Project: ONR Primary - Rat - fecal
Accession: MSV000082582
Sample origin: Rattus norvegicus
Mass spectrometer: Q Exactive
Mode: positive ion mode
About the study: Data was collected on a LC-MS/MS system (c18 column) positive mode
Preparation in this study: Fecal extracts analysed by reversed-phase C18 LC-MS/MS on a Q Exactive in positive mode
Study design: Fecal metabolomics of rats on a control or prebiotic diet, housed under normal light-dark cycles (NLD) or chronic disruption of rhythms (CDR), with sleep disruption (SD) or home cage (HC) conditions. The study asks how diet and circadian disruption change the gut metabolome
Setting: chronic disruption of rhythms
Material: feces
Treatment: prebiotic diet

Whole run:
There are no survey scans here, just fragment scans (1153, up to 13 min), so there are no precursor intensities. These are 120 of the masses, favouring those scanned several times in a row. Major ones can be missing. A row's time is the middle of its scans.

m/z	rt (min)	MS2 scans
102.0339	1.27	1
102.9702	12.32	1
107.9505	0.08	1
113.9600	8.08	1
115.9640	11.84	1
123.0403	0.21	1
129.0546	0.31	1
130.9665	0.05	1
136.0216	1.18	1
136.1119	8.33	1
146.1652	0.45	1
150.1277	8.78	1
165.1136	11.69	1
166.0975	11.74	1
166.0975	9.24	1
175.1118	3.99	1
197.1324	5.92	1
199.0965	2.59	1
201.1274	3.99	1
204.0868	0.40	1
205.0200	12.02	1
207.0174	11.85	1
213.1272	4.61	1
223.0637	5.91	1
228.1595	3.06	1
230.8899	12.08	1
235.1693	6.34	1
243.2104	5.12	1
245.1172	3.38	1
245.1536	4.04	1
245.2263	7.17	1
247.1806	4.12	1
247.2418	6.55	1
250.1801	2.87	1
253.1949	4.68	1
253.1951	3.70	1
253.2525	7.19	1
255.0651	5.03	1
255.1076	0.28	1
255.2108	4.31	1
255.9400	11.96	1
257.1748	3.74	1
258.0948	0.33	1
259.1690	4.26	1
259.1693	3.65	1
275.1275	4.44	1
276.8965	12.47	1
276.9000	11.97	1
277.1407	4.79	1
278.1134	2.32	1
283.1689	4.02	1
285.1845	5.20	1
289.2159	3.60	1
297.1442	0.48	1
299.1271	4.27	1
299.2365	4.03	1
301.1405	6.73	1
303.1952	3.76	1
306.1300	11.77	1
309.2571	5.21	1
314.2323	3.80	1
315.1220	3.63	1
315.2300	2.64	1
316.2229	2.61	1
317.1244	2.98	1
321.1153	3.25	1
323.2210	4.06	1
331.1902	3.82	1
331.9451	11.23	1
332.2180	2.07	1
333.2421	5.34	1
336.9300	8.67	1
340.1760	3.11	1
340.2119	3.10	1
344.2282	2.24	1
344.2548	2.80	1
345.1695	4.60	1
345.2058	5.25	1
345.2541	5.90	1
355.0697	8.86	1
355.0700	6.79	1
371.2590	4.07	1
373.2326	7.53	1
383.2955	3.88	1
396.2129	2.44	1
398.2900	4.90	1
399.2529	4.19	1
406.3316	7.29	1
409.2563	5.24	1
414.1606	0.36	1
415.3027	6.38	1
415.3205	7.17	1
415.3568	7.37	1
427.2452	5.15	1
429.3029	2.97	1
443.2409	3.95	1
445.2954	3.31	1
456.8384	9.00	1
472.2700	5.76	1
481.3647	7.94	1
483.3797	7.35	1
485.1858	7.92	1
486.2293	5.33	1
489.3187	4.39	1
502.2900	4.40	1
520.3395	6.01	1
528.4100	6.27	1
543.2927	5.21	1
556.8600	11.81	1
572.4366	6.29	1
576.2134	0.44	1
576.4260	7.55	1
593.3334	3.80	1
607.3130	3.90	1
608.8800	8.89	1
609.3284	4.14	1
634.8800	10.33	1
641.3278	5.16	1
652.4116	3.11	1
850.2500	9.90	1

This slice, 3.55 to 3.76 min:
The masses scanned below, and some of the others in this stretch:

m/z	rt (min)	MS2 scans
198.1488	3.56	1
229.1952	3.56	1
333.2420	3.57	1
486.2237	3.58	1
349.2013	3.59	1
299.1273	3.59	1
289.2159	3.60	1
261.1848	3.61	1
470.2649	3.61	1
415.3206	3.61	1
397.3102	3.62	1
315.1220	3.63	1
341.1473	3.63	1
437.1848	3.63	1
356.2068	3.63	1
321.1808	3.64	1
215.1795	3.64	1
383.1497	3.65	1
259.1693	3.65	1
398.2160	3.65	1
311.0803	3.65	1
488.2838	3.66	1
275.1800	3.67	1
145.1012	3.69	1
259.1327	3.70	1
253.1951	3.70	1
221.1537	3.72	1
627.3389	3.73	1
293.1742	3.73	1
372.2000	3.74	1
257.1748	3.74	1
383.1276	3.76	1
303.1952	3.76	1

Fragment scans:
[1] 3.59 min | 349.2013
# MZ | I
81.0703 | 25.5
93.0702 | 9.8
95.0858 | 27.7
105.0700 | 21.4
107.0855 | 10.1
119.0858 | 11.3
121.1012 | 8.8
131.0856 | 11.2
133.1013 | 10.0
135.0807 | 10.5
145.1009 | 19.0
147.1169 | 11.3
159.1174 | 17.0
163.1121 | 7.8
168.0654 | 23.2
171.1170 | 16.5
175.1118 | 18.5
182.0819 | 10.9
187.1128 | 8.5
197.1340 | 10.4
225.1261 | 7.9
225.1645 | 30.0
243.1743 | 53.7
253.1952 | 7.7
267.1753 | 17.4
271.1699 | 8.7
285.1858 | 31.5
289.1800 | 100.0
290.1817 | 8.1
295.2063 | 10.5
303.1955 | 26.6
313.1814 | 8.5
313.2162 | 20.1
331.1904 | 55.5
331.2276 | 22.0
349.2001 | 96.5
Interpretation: Assigned ions: 331.1904 C20H27O4+, 289.1800 C18H25O3+, 243.1743 C17H23O+. The ion is C20H29O5+.

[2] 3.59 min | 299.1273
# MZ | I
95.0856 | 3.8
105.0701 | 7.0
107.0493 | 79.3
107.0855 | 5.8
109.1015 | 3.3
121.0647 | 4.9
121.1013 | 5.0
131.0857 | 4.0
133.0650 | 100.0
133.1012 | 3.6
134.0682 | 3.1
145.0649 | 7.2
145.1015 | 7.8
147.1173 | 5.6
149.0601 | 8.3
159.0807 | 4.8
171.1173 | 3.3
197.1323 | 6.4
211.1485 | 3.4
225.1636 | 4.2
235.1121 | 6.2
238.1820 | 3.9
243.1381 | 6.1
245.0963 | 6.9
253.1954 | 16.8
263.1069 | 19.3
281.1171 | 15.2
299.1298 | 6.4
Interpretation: Losses: H2O (water) to 281.1171, H4O2 (two waters) to 263.1069. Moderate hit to Enterolactone, O=C1OCC(Cc2cccc(O)c2)C1Cc1cccc(O)c1; C18H18O4 as [M+H]+. The formula is firmer than the structure. (Furanoid lignans)

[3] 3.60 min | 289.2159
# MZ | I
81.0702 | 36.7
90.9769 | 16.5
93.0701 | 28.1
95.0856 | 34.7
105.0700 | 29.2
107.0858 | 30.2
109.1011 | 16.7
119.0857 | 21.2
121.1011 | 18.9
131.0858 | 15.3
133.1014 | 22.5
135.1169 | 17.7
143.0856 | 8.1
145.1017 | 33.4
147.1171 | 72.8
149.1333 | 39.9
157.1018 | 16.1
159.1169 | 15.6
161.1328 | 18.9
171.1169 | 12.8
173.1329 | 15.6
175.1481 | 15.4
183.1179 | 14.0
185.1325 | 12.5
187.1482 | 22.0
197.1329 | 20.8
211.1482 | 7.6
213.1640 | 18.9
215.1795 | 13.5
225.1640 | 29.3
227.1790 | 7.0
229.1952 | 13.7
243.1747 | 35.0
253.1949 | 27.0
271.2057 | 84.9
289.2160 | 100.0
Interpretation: Fragment formulas: 271.2057 C19H27O+, 149.1333 C11H17+, 147.1171 C11H15+, 81.0702 C6H9+. The ion is C19H29O2+.
Structure candidates, most likely first: 0.17 CC12CC(O)C3C(CCC4CC(O)CCC43C)C1CCC2=O as [M+H-H2O]+; 0.13 Dehydroepiandrosterone, CC12CCC3C(CC=C4CC(O)CCC43C)C1CCC2=O as [M+H]+; 0.08 CC12CC(=O)C3C(CCC4CCCCC43C)C1CCC2=O as [M+H]+; 0.03 CC12CCCC1C1CCC3CC(=O)CCC3(C)C1C(=O)C2 as [M+H]+ (in silico); 0.59 none of these

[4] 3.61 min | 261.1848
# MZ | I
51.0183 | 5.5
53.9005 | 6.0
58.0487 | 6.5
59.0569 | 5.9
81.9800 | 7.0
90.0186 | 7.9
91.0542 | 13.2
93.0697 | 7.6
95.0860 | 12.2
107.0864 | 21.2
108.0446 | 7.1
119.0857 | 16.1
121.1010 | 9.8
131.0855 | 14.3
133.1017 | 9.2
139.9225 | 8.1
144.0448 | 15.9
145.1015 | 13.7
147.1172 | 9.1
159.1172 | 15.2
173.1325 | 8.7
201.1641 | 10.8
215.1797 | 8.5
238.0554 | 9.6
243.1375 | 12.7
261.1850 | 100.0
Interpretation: Peaks explained: 119.0857 C9H11+, 107.0864 C8H11+. The ion is C17H25O2+.

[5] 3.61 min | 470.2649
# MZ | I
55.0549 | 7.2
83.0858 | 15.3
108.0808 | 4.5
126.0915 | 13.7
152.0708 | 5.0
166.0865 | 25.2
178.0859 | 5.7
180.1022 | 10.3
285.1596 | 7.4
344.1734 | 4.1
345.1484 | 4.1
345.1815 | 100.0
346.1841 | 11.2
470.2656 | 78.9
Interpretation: The ion is C26H36N3O5+. May be an in-source fragment.

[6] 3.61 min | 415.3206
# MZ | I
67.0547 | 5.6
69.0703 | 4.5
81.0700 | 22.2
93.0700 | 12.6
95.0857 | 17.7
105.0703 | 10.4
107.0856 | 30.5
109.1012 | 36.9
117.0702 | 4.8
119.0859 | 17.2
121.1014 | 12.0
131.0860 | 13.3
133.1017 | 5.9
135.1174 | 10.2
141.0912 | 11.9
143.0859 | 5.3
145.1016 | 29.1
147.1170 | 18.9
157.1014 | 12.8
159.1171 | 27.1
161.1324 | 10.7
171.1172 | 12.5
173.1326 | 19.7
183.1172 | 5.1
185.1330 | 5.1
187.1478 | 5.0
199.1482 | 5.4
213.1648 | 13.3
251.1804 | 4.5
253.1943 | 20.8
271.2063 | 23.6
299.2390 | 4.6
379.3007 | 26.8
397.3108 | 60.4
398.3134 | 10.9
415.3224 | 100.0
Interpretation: The ion is C27H43O3+. Likely class: Steroids and steroid derivatives.

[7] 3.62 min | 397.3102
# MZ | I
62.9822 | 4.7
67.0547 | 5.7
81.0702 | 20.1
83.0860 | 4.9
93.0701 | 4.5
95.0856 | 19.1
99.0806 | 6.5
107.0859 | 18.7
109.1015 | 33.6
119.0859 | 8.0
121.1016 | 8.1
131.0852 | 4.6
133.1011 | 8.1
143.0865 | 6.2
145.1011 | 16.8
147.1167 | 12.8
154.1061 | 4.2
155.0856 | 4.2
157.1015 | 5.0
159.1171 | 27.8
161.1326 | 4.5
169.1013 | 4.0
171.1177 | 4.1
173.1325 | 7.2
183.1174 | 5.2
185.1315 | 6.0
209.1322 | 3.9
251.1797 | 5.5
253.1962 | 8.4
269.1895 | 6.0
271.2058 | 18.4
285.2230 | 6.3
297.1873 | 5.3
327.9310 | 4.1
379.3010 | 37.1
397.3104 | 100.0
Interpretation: The ion is C27H41O2+. Likely class: Steroids and steroid derivatives.

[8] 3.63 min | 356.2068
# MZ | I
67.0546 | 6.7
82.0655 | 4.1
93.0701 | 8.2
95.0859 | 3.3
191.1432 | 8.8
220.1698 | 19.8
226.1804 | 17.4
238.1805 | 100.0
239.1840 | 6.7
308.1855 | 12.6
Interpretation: Assigned product ions: 308.1855 C17H26NO4+, 238.1805 C14H24NO2+, 226.1804 C13H24NO2+, 220.1698 C14H22NO+. Tentative composition C18H30NO6+.

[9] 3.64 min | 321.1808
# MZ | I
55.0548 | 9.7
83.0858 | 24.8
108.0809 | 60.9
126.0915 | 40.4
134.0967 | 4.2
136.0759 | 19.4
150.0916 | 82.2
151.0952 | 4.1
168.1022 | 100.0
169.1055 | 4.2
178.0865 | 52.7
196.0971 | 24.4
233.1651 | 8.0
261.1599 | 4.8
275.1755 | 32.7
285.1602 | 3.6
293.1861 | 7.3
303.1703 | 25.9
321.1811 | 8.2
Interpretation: Assigned product ions: 275.1755 C16H23N2O2+, 178.0865 C10H12NO2+, 168.1022 C9H14NO2+, 150.0916 C9H12NO+, 126.0915 C7H12NO+, 108.0809 C7H10N+. Likely formula C17H24N2O4 ([M+H]+, ion C17H25N2O4+).

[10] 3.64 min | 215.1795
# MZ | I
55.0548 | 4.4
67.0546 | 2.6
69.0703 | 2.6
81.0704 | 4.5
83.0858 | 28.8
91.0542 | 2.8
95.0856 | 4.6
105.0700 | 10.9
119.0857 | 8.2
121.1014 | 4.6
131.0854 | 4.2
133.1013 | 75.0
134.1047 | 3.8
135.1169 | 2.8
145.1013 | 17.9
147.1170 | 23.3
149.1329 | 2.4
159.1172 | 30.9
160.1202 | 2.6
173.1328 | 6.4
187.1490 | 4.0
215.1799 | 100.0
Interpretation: Assigned product ions: 159.1172 C12H15+, 133.1013 C10H13+, 83.0858 C6H11+. The ion is C16H23+.

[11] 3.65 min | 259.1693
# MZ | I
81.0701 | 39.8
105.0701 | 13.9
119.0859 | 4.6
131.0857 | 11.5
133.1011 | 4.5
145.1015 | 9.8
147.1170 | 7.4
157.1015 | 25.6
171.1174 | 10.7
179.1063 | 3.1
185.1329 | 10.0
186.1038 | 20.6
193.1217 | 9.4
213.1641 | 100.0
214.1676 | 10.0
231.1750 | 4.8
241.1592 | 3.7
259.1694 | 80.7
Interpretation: Fragment formulas: 213.1641 C16H21+, 81.0701 C6H9+. Likely formula C17H22O2 ([M+H]+, ion C17H23O2+).
Structure candidates for C17H22O2 [M+H]+, most likely first: 0.13 C=C1CCC2C(OC(=O)C23CC3C)C2C(=C)CCC12; 0.04 C=C1CCC2C(=CCC)C(=O)OC2C2C(=C)CCC12; 0.83 none of these

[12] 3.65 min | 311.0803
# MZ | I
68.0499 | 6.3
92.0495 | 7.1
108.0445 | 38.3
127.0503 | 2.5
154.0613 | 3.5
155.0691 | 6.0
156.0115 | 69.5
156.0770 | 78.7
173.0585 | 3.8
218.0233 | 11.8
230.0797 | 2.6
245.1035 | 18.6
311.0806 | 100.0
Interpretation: Fragments: 245.1035 C12H13N4O2+, 156.0770 C6H10N3O2+, 156.0115 C6H6NO2S+, 108.0445 C6H6NO+. Putatively Sulfadimethoxine (C12H14N4O4S, [M+H]+): COc1cc(NS(=O)(=O)c2ccc(N)cc2)nc(OC)n1 Alternative with the same formula: Sulfadoxine (COc1ncnc(NS(=O)(=O)c2ccc(N)cc2)c1OC).

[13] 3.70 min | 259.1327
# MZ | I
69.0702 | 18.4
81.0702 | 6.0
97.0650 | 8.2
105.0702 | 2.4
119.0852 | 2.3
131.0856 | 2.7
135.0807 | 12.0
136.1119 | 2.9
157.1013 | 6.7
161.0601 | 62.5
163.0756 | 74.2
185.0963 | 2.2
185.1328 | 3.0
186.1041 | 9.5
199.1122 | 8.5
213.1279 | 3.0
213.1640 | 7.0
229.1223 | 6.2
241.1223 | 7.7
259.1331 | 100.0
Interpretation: Fragment formulas: 163.0756 C10H11O2+, 161.0601 C10H9O2+, 135.0807 C9H11O+, 69.0702 C5H9+. The ion is C16H19O3+.

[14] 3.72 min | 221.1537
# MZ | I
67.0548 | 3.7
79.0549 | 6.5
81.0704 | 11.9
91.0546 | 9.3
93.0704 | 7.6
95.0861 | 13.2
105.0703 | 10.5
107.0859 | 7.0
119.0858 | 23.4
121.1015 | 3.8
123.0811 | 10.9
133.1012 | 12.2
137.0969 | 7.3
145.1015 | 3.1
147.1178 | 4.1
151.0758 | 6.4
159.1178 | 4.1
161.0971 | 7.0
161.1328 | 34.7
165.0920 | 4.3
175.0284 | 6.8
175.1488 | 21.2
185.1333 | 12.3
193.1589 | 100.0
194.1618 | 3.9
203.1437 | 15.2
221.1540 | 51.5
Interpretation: Fragment formulas: 193.1589 C13H21O+, 175.1488 C13H19+, 161.1328 C12H17+, 119.0858 C9H11+. The ion is C14H21O2+.

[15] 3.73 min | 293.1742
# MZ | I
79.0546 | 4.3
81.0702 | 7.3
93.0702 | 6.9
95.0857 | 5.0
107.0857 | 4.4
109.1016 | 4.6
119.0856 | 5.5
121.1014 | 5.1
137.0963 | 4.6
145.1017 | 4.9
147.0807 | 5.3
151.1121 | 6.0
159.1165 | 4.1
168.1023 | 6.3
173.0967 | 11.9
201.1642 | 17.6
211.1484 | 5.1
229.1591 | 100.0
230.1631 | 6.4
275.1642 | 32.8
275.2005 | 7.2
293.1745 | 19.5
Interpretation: Peaks explained: 275.1642 C17H23O3+, 229.1591 C16H21O+. Tentative composition C17H25O4+.

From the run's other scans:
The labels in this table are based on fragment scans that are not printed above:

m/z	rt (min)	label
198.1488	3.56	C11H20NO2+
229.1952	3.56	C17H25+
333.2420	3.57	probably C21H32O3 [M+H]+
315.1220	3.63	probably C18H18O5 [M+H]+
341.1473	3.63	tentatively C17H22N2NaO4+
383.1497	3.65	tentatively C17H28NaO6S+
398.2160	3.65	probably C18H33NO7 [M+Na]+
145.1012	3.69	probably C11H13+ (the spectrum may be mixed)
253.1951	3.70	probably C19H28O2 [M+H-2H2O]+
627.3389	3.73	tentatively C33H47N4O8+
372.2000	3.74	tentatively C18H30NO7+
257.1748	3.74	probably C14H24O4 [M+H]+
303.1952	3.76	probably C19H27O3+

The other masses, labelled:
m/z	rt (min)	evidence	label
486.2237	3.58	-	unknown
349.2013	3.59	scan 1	C20H29O5+
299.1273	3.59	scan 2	tentatively Enterolactone or an isomer, C18H18O4 [M+H]+
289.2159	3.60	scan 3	C19H29O2+
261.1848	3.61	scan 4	C17H25O2+
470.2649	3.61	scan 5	probably C26H36N3O5+
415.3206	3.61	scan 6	C27H43O3+
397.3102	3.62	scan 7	C27H41O2+
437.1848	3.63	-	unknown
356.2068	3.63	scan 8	tentatively C18H30NO6+
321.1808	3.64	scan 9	probably C17H24N2O4 [M+H]+
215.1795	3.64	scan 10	C16H23+
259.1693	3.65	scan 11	probably C17H22O2 [M+H]+
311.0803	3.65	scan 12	putatively Sulfadimethoxine or an isomer, C12H14N4O4S [M+H]+, often an added standard
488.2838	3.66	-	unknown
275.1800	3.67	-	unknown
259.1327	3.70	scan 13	C16H19O3+
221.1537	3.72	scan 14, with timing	probably [M+H-2H2O]+ of the molecule that gives 257.1748 (C14H24O4)
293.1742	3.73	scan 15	tentatively C17H25O4+
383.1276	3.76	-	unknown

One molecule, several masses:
- At 3.74 min, 2 masses probably come from one molecule, C14H24O4: 257.1748 [M+H]+ and 221.1537 [M+H-2H2O]+.